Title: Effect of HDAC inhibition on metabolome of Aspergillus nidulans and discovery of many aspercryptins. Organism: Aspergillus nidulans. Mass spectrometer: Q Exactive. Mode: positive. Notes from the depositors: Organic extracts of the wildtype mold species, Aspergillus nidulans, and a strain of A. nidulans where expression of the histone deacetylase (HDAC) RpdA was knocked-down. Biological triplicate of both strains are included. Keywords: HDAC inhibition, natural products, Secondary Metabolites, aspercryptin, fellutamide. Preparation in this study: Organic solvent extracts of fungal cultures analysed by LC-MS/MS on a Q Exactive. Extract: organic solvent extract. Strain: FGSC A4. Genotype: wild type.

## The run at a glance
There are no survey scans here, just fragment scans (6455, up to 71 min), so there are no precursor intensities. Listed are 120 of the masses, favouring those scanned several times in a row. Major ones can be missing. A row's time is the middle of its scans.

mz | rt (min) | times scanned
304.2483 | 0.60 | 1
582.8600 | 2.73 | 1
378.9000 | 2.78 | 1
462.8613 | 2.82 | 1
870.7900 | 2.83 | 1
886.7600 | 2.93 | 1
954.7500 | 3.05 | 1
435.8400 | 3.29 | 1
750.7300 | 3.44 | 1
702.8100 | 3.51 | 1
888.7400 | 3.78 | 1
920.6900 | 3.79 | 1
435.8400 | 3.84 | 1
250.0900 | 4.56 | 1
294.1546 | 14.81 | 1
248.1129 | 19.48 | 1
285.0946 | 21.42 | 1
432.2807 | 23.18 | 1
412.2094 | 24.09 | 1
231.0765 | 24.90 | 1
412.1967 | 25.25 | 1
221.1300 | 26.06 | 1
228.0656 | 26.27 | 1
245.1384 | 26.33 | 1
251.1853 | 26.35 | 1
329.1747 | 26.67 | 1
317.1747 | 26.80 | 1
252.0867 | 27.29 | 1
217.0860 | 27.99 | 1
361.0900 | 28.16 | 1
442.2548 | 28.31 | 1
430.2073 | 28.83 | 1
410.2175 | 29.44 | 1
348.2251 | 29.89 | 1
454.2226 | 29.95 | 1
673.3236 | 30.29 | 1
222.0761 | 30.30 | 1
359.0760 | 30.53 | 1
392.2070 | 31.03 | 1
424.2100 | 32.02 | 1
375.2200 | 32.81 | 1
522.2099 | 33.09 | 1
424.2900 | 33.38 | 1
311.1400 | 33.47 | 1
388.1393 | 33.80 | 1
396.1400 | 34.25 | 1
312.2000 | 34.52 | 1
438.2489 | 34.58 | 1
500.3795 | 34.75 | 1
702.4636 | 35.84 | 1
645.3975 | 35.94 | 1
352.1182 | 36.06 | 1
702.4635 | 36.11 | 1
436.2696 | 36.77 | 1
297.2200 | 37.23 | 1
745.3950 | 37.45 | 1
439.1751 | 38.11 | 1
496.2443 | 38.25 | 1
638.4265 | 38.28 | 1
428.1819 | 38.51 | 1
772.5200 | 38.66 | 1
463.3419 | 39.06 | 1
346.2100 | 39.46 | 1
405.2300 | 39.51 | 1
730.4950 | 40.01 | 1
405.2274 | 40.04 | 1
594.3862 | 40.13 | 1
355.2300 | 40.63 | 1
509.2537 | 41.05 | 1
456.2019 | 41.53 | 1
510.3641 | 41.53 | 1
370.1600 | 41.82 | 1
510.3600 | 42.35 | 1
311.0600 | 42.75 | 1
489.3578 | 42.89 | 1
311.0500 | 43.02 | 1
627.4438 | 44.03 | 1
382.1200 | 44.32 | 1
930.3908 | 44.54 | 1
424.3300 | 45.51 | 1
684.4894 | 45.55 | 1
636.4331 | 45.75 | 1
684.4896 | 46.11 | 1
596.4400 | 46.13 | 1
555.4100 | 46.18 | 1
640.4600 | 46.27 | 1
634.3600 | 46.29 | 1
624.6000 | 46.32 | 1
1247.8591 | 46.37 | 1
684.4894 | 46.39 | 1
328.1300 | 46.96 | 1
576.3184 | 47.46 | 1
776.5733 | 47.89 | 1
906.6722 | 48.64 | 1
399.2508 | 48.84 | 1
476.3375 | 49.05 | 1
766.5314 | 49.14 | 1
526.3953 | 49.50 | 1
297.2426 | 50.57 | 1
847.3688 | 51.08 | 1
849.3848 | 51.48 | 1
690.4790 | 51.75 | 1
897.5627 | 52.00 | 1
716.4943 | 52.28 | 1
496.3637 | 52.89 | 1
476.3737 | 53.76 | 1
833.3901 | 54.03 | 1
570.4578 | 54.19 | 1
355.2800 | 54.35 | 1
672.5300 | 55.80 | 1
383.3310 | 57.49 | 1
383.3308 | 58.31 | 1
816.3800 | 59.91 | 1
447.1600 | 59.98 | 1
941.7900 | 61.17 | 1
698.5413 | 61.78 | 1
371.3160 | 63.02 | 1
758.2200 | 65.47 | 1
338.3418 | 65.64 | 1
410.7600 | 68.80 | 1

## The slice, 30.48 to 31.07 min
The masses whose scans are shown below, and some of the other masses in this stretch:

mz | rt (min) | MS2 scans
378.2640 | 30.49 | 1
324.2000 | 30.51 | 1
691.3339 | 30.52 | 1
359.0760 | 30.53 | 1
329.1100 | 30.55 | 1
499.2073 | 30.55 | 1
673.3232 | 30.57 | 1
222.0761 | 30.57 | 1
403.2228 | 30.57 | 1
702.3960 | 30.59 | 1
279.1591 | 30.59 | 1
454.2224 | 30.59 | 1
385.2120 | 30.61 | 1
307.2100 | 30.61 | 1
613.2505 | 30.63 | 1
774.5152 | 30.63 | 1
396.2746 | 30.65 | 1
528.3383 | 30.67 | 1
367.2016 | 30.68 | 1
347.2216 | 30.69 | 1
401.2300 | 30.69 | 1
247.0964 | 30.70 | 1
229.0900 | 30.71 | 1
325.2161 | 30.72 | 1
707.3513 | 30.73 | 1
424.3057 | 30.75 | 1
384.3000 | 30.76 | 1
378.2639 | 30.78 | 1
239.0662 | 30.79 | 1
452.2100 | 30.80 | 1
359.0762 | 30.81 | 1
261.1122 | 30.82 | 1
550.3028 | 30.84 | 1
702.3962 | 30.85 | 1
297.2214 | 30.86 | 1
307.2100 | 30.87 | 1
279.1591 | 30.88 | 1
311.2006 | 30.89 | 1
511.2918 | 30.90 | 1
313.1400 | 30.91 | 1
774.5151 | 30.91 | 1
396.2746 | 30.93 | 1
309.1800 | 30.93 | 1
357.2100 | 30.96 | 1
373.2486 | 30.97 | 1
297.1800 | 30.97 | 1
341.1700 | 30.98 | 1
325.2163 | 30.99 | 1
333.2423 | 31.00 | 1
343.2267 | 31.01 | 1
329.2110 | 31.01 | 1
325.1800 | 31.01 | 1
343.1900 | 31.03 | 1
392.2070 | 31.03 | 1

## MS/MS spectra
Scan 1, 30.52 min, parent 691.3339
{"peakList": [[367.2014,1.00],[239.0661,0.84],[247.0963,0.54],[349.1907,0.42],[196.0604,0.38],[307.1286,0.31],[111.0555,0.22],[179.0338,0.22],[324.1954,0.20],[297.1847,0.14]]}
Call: By mass alone: 111.0555 C5H7N2O+.

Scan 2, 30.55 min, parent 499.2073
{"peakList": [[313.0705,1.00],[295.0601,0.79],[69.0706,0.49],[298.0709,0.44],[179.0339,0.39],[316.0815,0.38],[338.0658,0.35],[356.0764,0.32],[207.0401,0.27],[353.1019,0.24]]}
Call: Formula candidates: C26H31N2O8+ 0.38. By mass alone: 69.0706 C5H9+.

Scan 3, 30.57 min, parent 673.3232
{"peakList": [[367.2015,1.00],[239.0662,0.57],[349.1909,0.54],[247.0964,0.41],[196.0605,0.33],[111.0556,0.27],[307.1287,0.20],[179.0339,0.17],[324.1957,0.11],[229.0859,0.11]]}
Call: By mass alone: 111.0556 C5H7N2O+.

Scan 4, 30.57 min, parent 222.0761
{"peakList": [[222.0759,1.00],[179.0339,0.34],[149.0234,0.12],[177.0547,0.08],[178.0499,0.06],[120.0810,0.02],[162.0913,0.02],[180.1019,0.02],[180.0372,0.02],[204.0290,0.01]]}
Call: Ion formula probably C11H12NO4+.
Peaks:
- 120.0810 = C8H10N+ (C3H2O4 lost)
- 149.0234 = C8H5O3+ (C3H7NO lost)
- 177.0547 = C10H9O3+ (CH3NO lost)
- 178.0499 = C9H8NO3+ (C2H4O lost)
- 179.0339 = C9H7O4+ (C2H5N lost)
- 222.0759 = C11H12NO4+ (precursor)

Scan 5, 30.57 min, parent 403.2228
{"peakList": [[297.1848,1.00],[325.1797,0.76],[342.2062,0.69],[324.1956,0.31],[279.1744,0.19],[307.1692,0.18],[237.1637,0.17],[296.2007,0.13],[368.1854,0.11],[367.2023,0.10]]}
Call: Ion formula probably C22H31N2O5+.
Peaks:
- 237.1637 = C18H21+ (C4H10N2O5 lost)
- 279.1744 = C20H23O+ (C2H8N2O4 lost)
- 296.2007 = C20H26NO+ (C2H5NO4 lost)
- 297.1848 = C20H25O2+ (C2H6N2O3 lost)
- 307.1692 = C21H23O2+
- 324.1956 = C21H26NO2+ (CH5NO3 lost)
- 325.1797 = C21H25O3+ (CH6N2O2 lost)
- 342.2062 = C21H28NO3+ (CH3NO2 lost)
- 367.2023 = C22H27N2O3+ (2 H2O lost)
- 368.1854 = C22H26NO4+ (H2O + NH3 lost)

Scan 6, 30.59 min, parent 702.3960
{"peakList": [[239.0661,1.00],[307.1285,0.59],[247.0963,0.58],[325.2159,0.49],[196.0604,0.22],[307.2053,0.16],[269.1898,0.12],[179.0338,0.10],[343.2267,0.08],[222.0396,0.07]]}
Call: Formula candidates: C37H56N3O10+ 0.09.

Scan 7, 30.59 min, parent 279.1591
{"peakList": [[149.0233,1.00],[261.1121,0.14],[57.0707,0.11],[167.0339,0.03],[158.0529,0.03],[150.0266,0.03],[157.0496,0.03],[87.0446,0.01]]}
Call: Likely formula C16H22O4 ([M+H]+, ion C16H23O4+).
Peaks:
- 57.0707 = C4H9+
- 149.0233 = C8H5O3+ (C8H18O lost)

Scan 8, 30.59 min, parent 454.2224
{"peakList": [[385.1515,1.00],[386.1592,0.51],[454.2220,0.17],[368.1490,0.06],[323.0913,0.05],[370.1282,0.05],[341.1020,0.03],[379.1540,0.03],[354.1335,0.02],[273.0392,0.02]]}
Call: Ion formula probably C26H32NO6+.
Peaks:
- 323.0913 = C19H15O5+ (C7H17NO lost)
- 368.1490 = C21H22NO5+ (C5H10O lost)
- 370.1282 = C20H20NO6+ (C6H12 lost)
- 385.1515 = C21H23NO6+•
- 386.1592 = C21H24NO6+ (C5H8 lost)
- 454.2220 = C26H32NO6+ (precursor)

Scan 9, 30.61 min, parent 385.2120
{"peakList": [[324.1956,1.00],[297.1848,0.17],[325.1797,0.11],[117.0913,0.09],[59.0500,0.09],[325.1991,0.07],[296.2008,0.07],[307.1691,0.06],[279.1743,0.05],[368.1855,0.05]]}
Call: Ion formula probably C22H29N2O4+.
Peaks:
- 59.0500 = C3H7O+
- 117.0913 = C6H13O2+
- 279.1743 = C20H23O+ (C2H6N2O3 lost)
- 296.2008 = C20H26NO+ (C2H3NO3 lost)
- 297.1848 = C20H25O2+ (C2H4N2O2 lost)
- 307.1691 = C21H23O2+ (CH6N2O2 lost)
- 324.1956 = C21H26NO2+ (CH3NO2 lost)
- 325.1797 = C21H25O3+ (CH4N2O lost)
- 368.1855 = C22H26NO4+ (NH3 lost)

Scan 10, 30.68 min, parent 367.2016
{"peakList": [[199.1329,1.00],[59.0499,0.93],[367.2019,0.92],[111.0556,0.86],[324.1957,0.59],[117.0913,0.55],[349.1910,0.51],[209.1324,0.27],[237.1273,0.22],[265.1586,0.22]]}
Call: Ion formula probably C22H27N2O3+.
Peaks:
- 59.0499 = C3H7O+
- 111.0556 = C5H7N2O+
- 117.0913 = C6H13O2+
- 199.1329 = C11H19O3+ (C11H8N2 lost)
- 209.1324 = C16H17+ (C6H10N2O3 lost)
- 237.1273 = C17H17O+ (C5H10N2O2 lost)
- 265.1586 = C19H21O+ (C3H6N2O2 lost)
- 324.1957 = C21H26NO2+ (HNCO lost)
- 349.1910 = C22H25N2O2+ (H2O lost)
- 367.2019 = C22H27N2O3+ (precursor)

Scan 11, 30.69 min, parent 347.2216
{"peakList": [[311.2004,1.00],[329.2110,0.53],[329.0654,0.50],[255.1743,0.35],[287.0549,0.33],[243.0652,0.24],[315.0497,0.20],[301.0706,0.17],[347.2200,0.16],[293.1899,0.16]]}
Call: Likely formula C21H30O4 ([M+H]+, ion C21H31O4+).
Peaks:
- 255.1743 = C18H23O+ (C3H8O3 lost)
- 293.1899 = C21H25O+ (3 H2O lost)
- 311.2004 = C21H27O2+ (2 H2O lost)
- 329.2110 = C21H29O3+ (H2O lost)
- 347.2200 = C21H31O4+ (precursor)

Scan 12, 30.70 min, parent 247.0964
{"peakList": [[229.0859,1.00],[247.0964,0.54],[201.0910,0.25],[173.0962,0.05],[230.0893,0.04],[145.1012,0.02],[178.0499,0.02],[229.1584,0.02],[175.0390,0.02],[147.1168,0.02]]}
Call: Likely formula C14H14O4 ([M+H]+, ion C14H15O4+).
Peaks:
- 173.0962 = C12H13O+ (C2H2O3 lost)
- 201.0910 = C13H13O2+ (CH2O2 lost)
- 229.0859 = C14H13O3+ (H2O lost)
- 247.0964 = C14H15O4+ (precursor)

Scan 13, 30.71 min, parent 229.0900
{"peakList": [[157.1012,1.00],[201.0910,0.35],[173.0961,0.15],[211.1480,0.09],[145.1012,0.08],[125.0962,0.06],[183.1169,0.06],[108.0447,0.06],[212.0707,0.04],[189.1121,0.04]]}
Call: By mass alone: 157.1012 C12H13+.

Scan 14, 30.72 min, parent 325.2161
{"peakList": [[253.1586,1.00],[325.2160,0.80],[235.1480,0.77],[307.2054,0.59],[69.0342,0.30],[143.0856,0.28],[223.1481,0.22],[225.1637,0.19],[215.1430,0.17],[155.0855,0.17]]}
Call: The ion is C22H29O2+.
Peaks:
- 69.0342 = C4H5O+
- 143.0856 = C11H11+ (C11H18O2 lost)
- 155.0855 = C12H11+ (C10H18O2 lost)
- 215.1430 = C15H19O+ (C7H10O lost)
- 223.1481 = C17H19+ (C5H10O2 lost)
- 225.1637 = C17H21+ (C5H8O2 lost)
- 235.1480 = C18H19+ (C4H10O2 lost)
- 253.1586 = C18H21O+ (C4H8O lost)
- 307.2054 = C22H27O+ (H2O lost)
- 325.2160 = C22H29O2+ (precursor)

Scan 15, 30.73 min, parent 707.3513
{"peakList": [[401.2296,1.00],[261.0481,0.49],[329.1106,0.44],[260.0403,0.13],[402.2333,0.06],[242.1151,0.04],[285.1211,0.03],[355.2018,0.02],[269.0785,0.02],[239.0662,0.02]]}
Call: Formula candidates: C37H52N2NaO10+ 0.24.

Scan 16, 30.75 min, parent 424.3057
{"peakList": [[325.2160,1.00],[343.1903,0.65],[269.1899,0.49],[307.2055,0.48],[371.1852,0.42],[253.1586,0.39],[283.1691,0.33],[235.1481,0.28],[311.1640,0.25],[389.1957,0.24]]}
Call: Likely formula C24H38O5 ([M+NH4]+, ion C24H42NO5+). Much of the strong signal is not assigned to this ion.

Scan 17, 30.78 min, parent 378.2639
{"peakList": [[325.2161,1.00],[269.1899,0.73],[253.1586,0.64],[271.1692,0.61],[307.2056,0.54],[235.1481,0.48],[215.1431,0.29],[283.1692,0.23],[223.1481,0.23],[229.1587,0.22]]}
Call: Likely formula C22H32O4 ([M+NH4]+, ion C22H36NO4+).
Structure candidates for C22H32O4 [M+NH4]+, most likely first:
- 0.14 Iloprost, CC#CCC(C)C(O)C=CC1C(O)CC2CC(=CCCCC(=O)O)CC21
- 0.86 other
Peaks:
- 215.1431 = C15H19O+ (C7H17NO3 lost)
- 229.1587 = C16H21O+ (C6H15NO3 lost)
- 269.1899 = C19H25O+
- 283.1692 = C19H23O2+
- 307.2056 = C22H27O+
- 325.2161 = C22H29O2+ (2 H2O + NH3 lost)

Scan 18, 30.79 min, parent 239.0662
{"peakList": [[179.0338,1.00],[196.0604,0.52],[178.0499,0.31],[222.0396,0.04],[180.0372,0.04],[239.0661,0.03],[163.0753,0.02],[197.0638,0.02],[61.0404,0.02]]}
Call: Ion formula probably C10H11N2O5+.
Peaks:
- 178.0499 = C9H8NO3+ (CH3NO2 lost)
- 179.0338 = C9H7O4+ (CH4N2O lost)
- 196.0604 = C9H10NO4+ (HNCO lost)
- 222.0396 = C10H8NO5+ (NH3 lost)
- 239.0661 = C10H11N2O5+ (precursor)

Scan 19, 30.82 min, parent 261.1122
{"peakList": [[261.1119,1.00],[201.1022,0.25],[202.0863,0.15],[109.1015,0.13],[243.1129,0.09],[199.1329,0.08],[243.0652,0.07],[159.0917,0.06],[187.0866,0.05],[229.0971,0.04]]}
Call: By mass alone: 159.0917 C10H11N2+, 109.1015 C8H13+.

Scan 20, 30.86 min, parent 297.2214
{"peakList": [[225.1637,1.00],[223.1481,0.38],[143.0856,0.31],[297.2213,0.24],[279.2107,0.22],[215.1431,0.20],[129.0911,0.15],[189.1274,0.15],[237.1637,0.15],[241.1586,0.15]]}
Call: Ion formula probably C21H29O+.
Peaks:
- 143.0856 = C11H11+ (C10H18O lost)
- 189.1274 = C13H17O+ (C8H12 lost)
- 215.1431 = C15H19O+ (C6H10 lost)
- 223.1481 = C17H19+ (C4H10O lost)
- 225.1637 = C17H21+ (C4H8O lost)
- 237.1637 = C18H21+ (C3H8O lost)
- 241.1586 = C17H21O+ (C4H8 lost)
- 279.2107 = C21H27+ (H2O lost)
- 297.2213 = C21H29O+ (precursor)

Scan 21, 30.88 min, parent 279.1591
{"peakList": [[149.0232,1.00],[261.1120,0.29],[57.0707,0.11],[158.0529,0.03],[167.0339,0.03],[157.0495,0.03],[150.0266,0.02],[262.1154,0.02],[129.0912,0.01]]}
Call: Likely formula C16H22O4 ([M+H]+, ion C16H23O4+). Likely class: Benzene and substituted derivatives.
Peaks:
- 57.0707 = C4H9+
- 149.0232 = C8H5O3+ (C8H18O lost)

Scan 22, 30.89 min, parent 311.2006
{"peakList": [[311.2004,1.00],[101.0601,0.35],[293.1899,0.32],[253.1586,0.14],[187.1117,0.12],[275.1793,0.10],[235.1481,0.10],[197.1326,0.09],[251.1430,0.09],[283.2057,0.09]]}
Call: The ion is C21H27O2+.
Peaks:
- 101.0601 = C5H9O2+
- 187.1117 = C13H15O+ (C8H12O lost)
- 197.1326 = C15H17+ (C6H10O2 lost)
- 235.1481 = C18H19+ (C3H8O2 lost)
- 251.1430 = C18H19O+ (C3H8O lost)
- 253.1586 = C18H21O+ (C3H6O lost)
- 275.1793 = C21H23+ (2 H2O lost)
- 283.2057 = C20H27O+ (CO lost)
- 293.1899 = C21H25O+ (H2O lost)
- 311.2004 = C21H27O2+ (precursor)

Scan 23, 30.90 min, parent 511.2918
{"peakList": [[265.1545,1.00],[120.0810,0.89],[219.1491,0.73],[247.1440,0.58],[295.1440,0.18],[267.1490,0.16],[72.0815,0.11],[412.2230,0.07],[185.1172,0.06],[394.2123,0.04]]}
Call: Likely formula C28H38N4O5 ([M+H]+, ion C28H39N4O5+). Likely class: Polypeptides.
Structure candidates for C28H38N4O5 [M+H]+, most likely first:
- 0.20 CC(C)C(N)C(=O)NC(Cc1ccccc1)C(=O)NC(Cc1ccccc1)C(=O)NC(C(=O)O)C(C)C (in silico)
- 0.05 Bilaid A, CC(C)C(NC(=O)C(N)Cc1ccccc1)C(=O)NC(C(=O)NC(Cc1ccccc1)C(=O)O)C(C)C
- 0.75 other
Peaks:
- 72.0815 = C4H10N+
- 120.0810 = C8H10N+
- 185.1172 = C10H17O3+
- 219.1491 = C13H19N2O+
- 247.1440 = C14H19N2O2+
- 265.1545 = C14H21N2O3+
- 267.1490 = C17H19N2O+
- 295.1440 = C18H19N2O2+
- 394.2123 = C23H28N3O3+ (C5H11NO2 lost)
- 412.2230 = C23H30N3O4+ (C5H9NO lost)

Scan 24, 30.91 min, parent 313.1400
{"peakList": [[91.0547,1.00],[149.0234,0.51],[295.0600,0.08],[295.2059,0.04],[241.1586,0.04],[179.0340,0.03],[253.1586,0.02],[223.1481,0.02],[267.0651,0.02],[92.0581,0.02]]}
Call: Ion formula probably C14H21N2O6+. This ion alone may not settle the call.
Peaks:
- 91.0547 = C7H7+
- 149.0234 = C8H5O3+ (C6H16N2O3 lost)

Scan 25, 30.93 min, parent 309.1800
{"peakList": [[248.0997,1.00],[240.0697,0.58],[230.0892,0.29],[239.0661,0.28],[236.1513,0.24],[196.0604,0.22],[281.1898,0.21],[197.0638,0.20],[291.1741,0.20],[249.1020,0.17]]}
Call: Likely calcium adduct ion: CaC16H31NS+.

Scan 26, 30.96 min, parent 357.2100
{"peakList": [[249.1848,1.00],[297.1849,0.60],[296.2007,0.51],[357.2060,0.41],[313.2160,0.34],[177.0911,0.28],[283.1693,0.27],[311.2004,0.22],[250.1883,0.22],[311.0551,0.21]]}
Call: Not annotated.

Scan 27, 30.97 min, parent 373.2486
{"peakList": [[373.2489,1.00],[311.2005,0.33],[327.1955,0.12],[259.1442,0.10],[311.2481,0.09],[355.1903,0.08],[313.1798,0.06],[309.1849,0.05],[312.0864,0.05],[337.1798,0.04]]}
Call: Ion formula probably C22H33N2O3+.
Peaks:
- 259.1442 = C15H19N2O2+ (C7H14O lost)
- 309.1849 = C21H25O2+
- 311.2005 = C21H27O2+ (CH6N2O lost)
- 311.2481 = C21H31N2+ (CH2O3 lost)
- 313.1798 = C20H25O3+ (C2H8N2 lost)
- 327.1955 = C21H27O3+ (CH6N2 lost)
- 373.2489 = C22H33N2O3+ (precursor)

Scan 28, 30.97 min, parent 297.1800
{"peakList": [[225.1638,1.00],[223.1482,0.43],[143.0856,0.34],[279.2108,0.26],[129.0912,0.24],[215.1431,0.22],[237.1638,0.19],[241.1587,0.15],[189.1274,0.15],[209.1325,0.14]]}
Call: No confident match or formula.

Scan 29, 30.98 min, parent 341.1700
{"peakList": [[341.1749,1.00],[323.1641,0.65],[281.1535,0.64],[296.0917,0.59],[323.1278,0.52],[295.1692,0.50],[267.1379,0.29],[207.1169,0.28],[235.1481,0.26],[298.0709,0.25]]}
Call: Unassigned.

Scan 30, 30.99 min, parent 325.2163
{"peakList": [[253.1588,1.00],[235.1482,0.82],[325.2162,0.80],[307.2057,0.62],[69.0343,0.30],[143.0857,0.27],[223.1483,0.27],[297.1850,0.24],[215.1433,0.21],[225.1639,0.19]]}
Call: The ion is C22H29O2+.
Peaks:
- 69.0343 = C4H5O+
- 143.0857 = C11H11+ (C11H18O2 lost)
- 215.1433 = C15H19O+ (C7H10O lost)
- 223.1483 = C17H19+ (C5H10O2 lost)
- 225.1639 = C17H21+ (C5H8O2 lost)
- 235.1482 = C18H19+ (C4H10O2 lost)
- 253.1588 = C18H21O+ (C4H8O lost)
- 297.1850 = C20H25O2+ (C2H4 lost)
- 307.2057 = C22H27O+ (H2O lost)
- 325.2162 = C22H29O2+ (precursor)

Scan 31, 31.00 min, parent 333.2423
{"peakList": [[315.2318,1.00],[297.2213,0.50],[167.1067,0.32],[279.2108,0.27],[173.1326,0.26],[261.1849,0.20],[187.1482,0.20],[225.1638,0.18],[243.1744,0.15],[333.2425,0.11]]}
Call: The ion is C21H33O3+.
Peaks:
- 167.1067 = C10H15O2+ (C11H18O lost)
- 173.1326 = C13H17+ (C8H16O3 lost)
- 187.1482 = C14H19+ (C7H14O3 lost)
- 243.1744 = C17H23O+ (C4H10O2 lost)
- 261.1849 = C17H25O2+ (C4H8O lost)
- 279.2108 = C21H27+ (3 H2O lost)
- 297.2213 = C21H29O+ (2 H2O lost)
- 315.2318 = C21H31O2+ (H2O lost)
- 333.2425 = C21H33O3+ (precursor)

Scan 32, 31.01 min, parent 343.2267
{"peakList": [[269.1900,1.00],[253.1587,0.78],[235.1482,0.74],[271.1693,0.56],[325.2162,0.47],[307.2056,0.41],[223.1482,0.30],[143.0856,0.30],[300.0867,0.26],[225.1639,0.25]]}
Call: The ion is C22H31O3+.
Peaks:
- 143.0856 = C11H11+
- 223.1482 = C17H19+ (C5H12O3 lost)
- 225.1639 = C17H21+ (C5H10O3 lost)
- 253.1587 = C18H21O+ (C4H10O2 lost)
- 269.1900 = C19H25O+ (C3H6O2 lost)
- 271.1693 = C18H23O2+ (C4H8O lost)
- 307.2056 = C22H27O+ (2 H2O lost)
- 325.2162 = C22H29O2+ (H2O lost)

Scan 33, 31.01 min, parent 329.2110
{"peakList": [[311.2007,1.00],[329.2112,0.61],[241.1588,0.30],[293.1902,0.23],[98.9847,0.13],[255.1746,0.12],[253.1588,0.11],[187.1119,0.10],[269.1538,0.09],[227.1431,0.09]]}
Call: The ion is C21H29O3+.
Peaks:
- 187.1119 = C13H15O+ (C8H14O2 lost)
- 227.1431 = C16H19O+ (C5H10O2 lost)
- 241.1588 = C17H21O+ (C4H8O2 lost)
- 253.1588 = C18H21O+ (C3H8O2 lost)
- 255.1746 = C18H23O+ (C3H6O2 lost)
- 269.1538 = C18H21O2+ (C3H8O lost)
- 293.1902 = C21H25O+ (2 H2O lost)
- 311.2007 = C21H27O2+ (H2O lost)
- 329.2112 = C21H29O3+ (precursor)

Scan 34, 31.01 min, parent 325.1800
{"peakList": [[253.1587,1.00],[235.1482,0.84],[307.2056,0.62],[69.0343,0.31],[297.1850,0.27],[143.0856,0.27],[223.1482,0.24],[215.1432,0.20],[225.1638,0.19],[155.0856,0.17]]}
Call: The ion is C21H25O3+.
Peaks:
- 69.0343 = C4H5O+
- 143.0856 = C11H11+ (C10H14O3 lost)
- 155.0856 = C12H11+ (C9H14O3 lost)
- 215.1432 = C15H19O+ (C6H6O2 lost)
- 223.1482 = C17H19+ (C4H6O3 lost)
- 225.1638 = C17H21+ (C4H4O3 lost)
- 235.1482 = C18H19+ (C3H6O3 lost)
- 253.1587 = C18H21O+ (C3H4O2 lost)
- 297.1850 = C20H25O2+ (CO lost)

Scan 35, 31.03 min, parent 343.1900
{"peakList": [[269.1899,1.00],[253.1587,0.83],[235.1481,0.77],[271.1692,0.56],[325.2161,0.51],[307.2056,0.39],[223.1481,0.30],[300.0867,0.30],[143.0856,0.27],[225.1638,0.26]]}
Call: Ion formula probably C21H27O4+.
Peaks:
- 143.0856 = C11H11+
- 223.1481 = C17H19+ (C4H8O4 lost)
- 225.1638 = C17H21+ (C4H6O4 lost)
- 235.1481 = C18H19+ (C3H8O4 lost)
- 253.1587 = C18H21O+ (C3H6O3 lost)
- 269.1899 = C19H25O+ (C2H2O3 lost)
- 271.1692 = C18H23O2+ (C3H4O2 lost)

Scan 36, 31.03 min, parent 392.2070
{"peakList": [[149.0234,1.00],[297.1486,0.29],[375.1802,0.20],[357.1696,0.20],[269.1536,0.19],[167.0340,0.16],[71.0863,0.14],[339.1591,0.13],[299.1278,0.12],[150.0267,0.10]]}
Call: Likely formula C21H26O6 ([M+NH4]+, ion C21H30NO6+).
Peaks:
- 71.0863 = C5H11+
- 149.0234 = C8H5O3+
- 167.0340 = C8H7O4+
- 269.1536 = C18H21O2+ (C3H9NO4 lost)
- 297.1486 = C19H21O3+
- 299.1278 = C18H19O4+
- 339.1591 = C21H23O4+ (2 H2O + NH3 lost)
- 357.1696 = C21H25O5+ (H2O + NH3 lost)
- 375.1802 = C21H27O6+ (NH3 lost)

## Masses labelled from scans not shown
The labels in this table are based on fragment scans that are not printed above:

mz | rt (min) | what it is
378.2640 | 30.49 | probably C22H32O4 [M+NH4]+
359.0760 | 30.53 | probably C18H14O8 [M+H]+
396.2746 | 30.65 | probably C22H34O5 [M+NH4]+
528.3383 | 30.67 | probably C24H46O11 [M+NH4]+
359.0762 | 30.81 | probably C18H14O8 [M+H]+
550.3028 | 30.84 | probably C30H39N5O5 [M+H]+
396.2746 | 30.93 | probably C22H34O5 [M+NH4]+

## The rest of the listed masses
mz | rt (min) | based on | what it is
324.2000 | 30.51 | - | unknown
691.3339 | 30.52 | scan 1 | unknown
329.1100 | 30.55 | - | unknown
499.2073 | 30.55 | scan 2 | unknown
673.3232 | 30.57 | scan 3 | unknown
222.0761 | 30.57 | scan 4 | tentatively C11H12NO4+
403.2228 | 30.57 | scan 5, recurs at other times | tentatively C22H31N2O5+ (perhaps background, or a peak's tail)
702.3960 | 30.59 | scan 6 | unknown
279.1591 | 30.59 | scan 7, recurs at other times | probably C16H22O4 [M+H]+ (perhaps background, or a peak's tail)
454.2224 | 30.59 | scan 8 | tentatively C26H32NO6+
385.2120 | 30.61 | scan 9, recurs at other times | tentatively C22H29N2O4+ (perhaps background, or a peak's tail)
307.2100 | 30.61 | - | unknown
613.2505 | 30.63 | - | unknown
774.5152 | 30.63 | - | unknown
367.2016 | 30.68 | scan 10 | tentatively C22H27N2O3+
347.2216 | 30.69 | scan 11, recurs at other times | probably C21H30O4 [M+H]+ (perhaps background, or a peak's tail)
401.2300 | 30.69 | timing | probably [M+Na]+ of the molecule that gives 396.2746 (C22H34O5)
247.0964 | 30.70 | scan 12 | probably C14H14O4 [M+H]+
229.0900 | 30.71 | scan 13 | unknown
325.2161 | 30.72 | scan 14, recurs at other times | C22H29O2+ (perhaps background, or a peak's tail)
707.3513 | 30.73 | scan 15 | unknown
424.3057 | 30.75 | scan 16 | probably C24H38O5 [M+NH4]+ (the spectrum may be mixed)
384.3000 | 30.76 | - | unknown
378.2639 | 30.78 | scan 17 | probably C22H32O4 [M+NH4]+
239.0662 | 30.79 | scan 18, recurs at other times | tentatively C10H11N2O5+ (perhaps background, or a peak's tail)
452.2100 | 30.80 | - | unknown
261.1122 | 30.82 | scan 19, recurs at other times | unknown (perhaps background, or a peak's tail)
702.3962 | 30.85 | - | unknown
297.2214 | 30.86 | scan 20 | tentatively C21H29O+
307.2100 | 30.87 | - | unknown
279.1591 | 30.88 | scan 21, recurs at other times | probably C16H22O4 [M+H]+ (perhaps background, or a peak's tail)
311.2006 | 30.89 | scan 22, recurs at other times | C21H27O2+ (perhaps background, or a peak's tail)
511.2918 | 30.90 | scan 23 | probably C28H38N4O5 [M+H]+
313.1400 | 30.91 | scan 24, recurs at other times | tentatively C14H21N2O6+ (perhaps background, or a peak's tail)
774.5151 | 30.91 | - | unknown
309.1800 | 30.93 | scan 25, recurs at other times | probably a calcium adduct ion (perhaps background, or a peak's tail)
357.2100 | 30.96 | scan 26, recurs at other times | unknown (perhaps background, or a peak's tail)
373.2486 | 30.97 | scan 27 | tentatively C22H33N2O3+
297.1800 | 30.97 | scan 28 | unknown
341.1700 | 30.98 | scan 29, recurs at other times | unknown (perhaps background, or a peak's tail)
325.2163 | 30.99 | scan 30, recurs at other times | C22H29O2+ (perhaps background, or a peak's tail)
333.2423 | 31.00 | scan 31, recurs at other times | C21H33O3+ (perhaps background, or a peak's tail)
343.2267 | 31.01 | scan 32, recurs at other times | C22H31O3+ (perhaps background, or a peak's tail)
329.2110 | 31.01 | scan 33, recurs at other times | C21H29O3+ (perhaps background, or a peak's tail)
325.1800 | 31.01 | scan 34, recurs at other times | C21H25O3+ (perhaps background, or a peak's tail)
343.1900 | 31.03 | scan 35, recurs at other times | tentatively C21H27O4+ (perhaps background, or a peak's tail)
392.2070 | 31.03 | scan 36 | probably C21H26O6 [M+NH4]+

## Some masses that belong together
- At 30.65 min, 2 masses probably come from one molecule, C22H34O5: 396.2746 [M+NH4]+ and 401.2300 [M+Na]+.